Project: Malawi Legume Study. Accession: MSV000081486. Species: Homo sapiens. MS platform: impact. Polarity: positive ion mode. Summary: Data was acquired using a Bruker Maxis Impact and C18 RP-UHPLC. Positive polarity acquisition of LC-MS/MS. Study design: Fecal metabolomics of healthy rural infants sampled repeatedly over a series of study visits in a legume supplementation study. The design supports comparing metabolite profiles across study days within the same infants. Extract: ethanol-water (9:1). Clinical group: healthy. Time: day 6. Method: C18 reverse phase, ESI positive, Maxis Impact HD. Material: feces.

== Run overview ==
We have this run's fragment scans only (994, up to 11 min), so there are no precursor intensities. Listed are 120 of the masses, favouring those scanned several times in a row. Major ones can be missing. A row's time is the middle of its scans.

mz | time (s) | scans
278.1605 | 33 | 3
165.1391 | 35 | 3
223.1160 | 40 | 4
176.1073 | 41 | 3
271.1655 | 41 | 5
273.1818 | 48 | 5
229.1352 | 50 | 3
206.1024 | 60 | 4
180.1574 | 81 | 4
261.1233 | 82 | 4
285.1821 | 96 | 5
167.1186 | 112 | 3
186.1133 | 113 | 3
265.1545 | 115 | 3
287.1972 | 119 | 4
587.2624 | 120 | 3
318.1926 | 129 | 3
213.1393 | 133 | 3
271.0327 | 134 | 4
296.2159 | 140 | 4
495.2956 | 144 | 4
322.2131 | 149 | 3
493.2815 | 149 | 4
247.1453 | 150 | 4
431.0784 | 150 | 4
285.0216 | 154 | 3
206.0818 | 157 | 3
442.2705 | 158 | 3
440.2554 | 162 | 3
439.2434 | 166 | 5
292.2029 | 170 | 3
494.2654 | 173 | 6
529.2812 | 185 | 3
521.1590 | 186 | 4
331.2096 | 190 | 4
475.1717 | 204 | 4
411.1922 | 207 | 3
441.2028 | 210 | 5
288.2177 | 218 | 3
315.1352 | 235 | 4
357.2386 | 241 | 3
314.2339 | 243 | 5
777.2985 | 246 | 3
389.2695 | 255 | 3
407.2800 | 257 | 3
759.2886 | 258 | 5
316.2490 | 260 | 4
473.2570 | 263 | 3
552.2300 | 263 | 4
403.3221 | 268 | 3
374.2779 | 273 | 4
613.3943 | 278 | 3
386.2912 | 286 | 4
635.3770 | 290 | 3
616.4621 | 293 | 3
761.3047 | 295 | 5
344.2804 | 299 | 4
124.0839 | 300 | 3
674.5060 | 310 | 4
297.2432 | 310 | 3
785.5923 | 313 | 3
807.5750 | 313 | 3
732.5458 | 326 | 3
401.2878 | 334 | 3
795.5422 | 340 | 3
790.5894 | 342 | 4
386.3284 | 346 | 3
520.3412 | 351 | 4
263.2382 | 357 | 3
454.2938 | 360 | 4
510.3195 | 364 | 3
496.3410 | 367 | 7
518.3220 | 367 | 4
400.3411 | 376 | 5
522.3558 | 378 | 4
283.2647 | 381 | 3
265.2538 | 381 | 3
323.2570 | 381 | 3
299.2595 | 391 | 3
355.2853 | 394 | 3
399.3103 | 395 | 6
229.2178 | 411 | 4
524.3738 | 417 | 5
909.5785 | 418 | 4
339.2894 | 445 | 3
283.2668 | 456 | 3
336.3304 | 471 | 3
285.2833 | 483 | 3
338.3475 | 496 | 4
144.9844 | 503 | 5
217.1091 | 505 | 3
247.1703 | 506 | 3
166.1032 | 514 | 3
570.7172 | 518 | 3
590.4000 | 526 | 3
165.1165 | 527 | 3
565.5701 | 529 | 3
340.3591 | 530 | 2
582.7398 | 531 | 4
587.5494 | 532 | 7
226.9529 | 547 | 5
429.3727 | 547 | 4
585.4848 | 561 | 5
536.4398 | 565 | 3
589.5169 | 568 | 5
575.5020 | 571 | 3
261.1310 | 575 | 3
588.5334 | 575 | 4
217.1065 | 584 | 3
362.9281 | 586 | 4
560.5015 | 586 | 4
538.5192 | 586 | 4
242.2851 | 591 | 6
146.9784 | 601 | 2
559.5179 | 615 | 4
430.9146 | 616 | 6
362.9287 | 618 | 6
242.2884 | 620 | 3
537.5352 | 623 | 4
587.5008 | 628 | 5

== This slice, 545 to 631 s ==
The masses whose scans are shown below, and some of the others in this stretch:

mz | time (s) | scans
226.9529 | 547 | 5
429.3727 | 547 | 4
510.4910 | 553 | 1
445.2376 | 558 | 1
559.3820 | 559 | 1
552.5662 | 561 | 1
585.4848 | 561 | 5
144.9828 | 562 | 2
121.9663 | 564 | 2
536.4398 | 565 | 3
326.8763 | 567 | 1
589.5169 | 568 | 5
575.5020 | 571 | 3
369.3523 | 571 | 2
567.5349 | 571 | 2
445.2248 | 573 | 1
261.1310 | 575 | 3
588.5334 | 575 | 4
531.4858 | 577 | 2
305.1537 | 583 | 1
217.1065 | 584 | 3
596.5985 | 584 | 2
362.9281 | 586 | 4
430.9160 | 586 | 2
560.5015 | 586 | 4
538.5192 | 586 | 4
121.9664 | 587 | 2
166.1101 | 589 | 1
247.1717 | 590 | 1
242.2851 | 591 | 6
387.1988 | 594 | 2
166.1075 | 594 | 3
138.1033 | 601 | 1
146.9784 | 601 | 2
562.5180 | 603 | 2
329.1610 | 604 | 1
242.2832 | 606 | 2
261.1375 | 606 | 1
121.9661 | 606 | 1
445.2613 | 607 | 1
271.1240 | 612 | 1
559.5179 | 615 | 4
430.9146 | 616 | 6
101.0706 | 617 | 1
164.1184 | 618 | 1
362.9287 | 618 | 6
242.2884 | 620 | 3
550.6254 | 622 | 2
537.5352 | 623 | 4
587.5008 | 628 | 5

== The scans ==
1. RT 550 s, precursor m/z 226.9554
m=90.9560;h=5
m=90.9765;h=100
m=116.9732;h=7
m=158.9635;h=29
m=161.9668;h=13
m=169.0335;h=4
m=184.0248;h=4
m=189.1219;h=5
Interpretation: Reads as inorganic or metal-containing ion. (p = 0.80)

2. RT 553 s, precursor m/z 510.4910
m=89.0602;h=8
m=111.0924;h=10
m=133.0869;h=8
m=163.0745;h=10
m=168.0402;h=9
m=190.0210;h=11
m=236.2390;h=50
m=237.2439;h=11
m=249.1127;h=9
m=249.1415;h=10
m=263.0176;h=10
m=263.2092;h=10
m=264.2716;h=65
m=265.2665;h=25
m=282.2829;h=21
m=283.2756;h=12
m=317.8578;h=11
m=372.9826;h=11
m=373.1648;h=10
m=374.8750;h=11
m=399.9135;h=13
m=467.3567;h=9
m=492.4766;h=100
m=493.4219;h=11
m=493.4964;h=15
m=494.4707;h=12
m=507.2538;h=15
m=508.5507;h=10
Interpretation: Probably Cer 32:1;O2, C32H63NO3, as [M+H]+. Much of the strong signal is not assigned to this ion.

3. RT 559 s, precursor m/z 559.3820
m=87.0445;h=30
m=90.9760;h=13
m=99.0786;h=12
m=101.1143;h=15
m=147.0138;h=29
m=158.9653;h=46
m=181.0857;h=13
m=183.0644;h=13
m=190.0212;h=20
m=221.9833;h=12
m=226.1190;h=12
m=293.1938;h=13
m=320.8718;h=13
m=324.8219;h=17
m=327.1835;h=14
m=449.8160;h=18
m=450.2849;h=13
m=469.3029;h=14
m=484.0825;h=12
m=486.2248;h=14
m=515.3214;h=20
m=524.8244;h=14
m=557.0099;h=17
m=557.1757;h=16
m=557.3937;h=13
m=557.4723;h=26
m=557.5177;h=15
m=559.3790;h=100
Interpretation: Small ions: 87.0445 C4H7O2+.

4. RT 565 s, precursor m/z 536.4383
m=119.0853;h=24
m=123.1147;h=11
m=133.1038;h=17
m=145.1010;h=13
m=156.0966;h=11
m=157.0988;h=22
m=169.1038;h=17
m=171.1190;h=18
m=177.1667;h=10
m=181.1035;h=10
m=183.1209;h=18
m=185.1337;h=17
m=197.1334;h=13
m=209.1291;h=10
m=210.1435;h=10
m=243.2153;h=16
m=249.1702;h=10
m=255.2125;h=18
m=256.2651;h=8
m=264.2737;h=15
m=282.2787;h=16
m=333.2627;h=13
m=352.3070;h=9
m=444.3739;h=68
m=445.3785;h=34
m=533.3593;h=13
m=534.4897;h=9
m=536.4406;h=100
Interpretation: Small ions: 145.1010 C11H13+, 119.0853 C9H11+.

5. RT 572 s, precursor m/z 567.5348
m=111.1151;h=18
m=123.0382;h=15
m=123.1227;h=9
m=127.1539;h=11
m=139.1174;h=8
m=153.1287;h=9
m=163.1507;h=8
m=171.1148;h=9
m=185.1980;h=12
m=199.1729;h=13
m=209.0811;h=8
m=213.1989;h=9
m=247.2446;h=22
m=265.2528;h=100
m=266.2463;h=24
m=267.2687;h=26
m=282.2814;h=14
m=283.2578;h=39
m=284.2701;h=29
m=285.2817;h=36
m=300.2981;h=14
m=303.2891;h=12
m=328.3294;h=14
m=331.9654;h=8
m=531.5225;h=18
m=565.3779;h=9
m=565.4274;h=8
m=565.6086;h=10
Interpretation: Ion formula probably C36H71O4+. Much of the strong signal is not assigned to this ion.

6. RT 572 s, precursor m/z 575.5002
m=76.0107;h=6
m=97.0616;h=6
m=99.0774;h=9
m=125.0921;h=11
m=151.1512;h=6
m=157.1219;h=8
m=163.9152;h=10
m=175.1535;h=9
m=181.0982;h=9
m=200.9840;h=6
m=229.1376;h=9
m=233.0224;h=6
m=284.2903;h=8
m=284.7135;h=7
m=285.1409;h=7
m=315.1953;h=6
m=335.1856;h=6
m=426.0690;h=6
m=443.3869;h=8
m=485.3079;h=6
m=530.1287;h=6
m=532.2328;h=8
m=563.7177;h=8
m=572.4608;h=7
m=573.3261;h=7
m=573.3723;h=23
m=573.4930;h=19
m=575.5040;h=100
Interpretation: Ion formula probably C35H68NaO4+. Another ion of the same compound would help confirm this.

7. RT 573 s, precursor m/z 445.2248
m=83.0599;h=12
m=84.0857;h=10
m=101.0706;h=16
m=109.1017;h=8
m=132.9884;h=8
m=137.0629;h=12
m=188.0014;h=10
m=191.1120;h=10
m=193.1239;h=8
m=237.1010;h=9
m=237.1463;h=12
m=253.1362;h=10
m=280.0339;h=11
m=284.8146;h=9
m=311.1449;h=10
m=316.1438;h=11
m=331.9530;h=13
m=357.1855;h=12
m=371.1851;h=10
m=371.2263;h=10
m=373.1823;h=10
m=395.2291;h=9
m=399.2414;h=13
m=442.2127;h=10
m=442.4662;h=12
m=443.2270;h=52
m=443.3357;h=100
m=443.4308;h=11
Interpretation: Small ions: 109.1017 C8H13+, 101.0706 C4H9N2O+.

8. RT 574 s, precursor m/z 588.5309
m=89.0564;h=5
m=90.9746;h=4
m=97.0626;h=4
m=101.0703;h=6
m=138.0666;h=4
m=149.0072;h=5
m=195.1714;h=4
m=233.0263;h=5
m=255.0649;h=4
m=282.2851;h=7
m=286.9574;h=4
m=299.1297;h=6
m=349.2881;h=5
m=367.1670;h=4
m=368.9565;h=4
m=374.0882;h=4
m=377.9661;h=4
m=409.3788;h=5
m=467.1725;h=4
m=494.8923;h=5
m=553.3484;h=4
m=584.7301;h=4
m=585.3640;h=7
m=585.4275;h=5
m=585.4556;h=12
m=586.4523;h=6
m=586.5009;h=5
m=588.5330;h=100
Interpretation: Ion formula probably C38H70NO3+. This scan alone may not settle the call.

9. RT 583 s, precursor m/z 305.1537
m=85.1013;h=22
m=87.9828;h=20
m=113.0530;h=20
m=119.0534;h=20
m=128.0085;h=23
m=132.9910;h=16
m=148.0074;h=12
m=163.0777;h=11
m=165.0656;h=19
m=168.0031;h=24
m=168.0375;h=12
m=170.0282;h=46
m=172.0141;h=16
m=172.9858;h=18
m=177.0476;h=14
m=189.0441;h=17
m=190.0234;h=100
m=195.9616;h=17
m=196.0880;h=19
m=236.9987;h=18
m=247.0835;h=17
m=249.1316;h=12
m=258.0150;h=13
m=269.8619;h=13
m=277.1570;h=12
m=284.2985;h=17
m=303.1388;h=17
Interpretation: Losses from the precursor: CO to 277.1570. Small ions: 85.1013 C6H13+.

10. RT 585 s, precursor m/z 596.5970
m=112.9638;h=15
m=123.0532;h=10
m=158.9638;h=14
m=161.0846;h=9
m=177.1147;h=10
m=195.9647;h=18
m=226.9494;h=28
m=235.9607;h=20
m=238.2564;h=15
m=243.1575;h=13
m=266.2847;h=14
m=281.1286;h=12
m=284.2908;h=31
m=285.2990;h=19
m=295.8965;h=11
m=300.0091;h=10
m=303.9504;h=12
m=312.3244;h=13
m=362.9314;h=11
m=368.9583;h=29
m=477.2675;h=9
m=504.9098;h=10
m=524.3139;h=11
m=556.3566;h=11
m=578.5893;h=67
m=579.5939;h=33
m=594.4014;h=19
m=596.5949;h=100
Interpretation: Likely formula C38H77NO3 ([M+H]+, ion C38H78NO3+).

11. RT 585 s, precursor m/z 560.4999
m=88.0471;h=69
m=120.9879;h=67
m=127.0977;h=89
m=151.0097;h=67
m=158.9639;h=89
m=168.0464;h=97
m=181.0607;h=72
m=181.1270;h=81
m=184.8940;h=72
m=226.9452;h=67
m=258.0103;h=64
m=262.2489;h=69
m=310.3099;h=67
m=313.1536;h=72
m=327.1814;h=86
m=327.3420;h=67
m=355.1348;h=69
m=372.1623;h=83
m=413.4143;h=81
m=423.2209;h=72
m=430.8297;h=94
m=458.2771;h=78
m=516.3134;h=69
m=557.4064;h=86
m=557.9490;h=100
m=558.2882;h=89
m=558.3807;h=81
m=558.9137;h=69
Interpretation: Ion formula probably C36H66NO3+. This scan alone may not settle the call.

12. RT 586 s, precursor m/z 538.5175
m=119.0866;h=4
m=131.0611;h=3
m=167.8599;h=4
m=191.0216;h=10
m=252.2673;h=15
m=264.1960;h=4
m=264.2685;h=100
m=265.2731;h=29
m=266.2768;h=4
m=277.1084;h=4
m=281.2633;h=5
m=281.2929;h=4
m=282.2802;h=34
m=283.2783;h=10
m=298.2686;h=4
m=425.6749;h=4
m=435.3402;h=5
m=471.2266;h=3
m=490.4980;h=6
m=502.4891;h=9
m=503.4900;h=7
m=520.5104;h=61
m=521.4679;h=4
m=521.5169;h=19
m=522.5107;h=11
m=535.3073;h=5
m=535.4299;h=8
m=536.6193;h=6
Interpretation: ceramide; Cer 18:1;O2/16:0; C34H67NO3; [M+H]+.
Fragment ions:
  520.5104 C34H66NO2+ (H2O lost)
  490.4980 C33H64NO+ (CH4O2 lost)
  282.2802 C18H36NO+
  264.2685 C18H34N+
  252.2673 C17H34N+

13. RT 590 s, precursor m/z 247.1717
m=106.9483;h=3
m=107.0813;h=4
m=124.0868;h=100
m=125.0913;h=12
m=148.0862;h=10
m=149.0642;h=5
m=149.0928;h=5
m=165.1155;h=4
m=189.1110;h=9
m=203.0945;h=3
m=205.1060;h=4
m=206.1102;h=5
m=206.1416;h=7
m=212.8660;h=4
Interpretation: Ion formula probably C16H23O2+. This scan alone may not settle the call.

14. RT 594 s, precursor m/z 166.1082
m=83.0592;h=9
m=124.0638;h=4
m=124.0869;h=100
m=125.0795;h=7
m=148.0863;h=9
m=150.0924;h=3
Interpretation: No confident match or formula.

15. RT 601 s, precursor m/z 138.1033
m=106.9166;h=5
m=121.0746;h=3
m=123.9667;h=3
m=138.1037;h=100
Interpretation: Ion formula probably C7H12N3+. This scan alone may not settle the call.

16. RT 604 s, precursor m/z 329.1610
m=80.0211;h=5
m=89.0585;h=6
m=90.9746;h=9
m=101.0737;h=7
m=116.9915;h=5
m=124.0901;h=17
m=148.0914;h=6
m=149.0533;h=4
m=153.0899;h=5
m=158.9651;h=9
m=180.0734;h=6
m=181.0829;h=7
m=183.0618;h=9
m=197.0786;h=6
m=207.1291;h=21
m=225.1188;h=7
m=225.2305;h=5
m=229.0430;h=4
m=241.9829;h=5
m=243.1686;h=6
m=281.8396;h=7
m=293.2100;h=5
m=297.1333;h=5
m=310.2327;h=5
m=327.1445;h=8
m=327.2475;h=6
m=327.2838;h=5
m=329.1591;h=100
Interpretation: Losses from the precursor: CH4O to 297.1333. Small ions: 89.0585 C4H9O2+. Possible markers: 89.0585 (polyethylene glycol unit).

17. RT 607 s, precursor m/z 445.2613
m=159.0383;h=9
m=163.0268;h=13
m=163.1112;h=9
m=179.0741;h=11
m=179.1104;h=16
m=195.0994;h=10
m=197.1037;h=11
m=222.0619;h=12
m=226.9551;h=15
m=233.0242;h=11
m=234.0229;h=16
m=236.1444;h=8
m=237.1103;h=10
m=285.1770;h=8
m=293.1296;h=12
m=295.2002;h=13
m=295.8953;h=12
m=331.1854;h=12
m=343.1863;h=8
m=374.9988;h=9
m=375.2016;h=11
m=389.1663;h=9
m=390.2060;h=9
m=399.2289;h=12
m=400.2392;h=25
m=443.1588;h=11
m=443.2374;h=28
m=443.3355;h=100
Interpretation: Losses from the precursor: CH3NO to 400.2392.

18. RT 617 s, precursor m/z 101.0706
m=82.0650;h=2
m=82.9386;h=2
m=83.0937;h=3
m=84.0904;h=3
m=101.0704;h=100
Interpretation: Ion formula probably C4H9N2O+.

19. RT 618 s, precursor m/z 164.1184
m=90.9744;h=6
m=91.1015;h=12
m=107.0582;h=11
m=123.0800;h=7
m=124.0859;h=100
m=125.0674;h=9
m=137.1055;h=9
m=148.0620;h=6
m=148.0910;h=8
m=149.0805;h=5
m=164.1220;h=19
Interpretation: Ion formula probably C9H14N3+. This scan alone may not settle the call. (p = 0.67).
Fragment ions:
  124.0859 C6H10N3+ (C3H4 lost)

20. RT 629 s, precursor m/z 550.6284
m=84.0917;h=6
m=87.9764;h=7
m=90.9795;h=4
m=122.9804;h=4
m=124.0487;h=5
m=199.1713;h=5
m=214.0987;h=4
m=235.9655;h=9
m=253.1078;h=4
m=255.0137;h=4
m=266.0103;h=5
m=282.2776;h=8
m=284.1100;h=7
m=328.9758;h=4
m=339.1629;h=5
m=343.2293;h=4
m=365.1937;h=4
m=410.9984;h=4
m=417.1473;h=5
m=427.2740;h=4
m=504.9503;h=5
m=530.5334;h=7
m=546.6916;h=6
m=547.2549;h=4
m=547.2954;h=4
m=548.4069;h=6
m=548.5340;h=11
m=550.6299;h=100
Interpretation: Ion formula probably C38H80N+.

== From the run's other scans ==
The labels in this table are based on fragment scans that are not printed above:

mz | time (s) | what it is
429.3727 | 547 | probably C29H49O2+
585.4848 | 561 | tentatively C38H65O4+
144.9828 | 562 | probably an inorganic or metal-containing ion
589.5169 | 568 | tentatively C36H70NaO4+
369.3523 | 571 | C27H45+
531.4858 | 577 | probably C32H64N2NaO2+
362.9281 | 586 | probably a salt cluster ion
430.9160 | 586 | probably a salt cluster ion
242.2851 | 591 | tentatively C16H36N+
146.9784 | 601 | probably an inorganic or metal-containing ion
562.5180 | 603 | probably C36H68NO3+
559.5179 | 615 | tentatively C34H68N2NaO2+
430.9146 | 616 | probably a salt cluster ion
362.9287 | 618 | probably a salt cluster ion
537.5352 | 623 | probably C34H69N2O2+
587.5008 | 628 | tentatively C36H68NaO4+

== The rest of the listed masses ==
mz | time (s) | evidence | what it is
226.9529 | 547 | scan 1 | probably an inorganic or metal-containing ion
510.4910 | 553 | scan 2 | likely Cer 32:1;O2, C32H63NO3 [M+H]+ (the spectrum may be mixed)
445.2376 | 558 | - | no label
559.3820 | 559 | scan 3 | no label
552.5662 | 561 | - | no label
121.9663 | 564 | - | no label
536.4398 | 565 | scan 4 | no label
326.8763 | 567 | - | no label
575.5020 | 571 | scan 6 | tentatively C35H68NaO4+
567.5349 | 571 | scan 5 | tentatively C36H71O4+ (the spectrum may be mixed)
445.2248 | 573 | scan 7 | no label
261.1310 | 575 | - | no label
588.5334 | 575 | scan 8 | tentatively C38H70NO3+
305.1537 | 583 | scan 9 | no label
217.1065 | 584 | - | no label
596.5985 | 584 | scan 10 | probably C38H77NO3 [M+H]+
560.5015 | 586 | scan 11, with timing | tentatively C36H66NO3+, though it may just be [M+Na]+ of the molecule that gives 538.5192 (Cer 18:1;O2/16:0)
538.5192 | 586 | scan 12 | Cer 18:1;O2/16:0, C34H67NO3 [M+H]+
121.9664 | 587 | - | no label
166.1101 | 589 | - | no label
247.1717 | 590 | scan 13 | tentatively C16H23O2+
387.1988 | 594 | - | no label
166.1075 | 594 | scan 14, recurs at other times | no label (perhaps background, or a peak's tail)
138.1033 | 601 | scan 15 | tentatively C7H12N3+
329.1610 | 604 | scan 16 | no label
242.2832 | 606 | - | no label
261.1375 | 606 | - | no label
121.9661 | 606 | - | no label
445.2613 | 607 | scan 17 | no label
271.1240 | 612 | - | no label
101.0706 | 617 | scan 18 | tentatively C4H9N2O+
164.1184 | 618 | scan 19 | tentatively C9H14N3+
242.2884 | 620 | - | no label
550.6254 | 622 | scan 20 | tentatively C38H80N+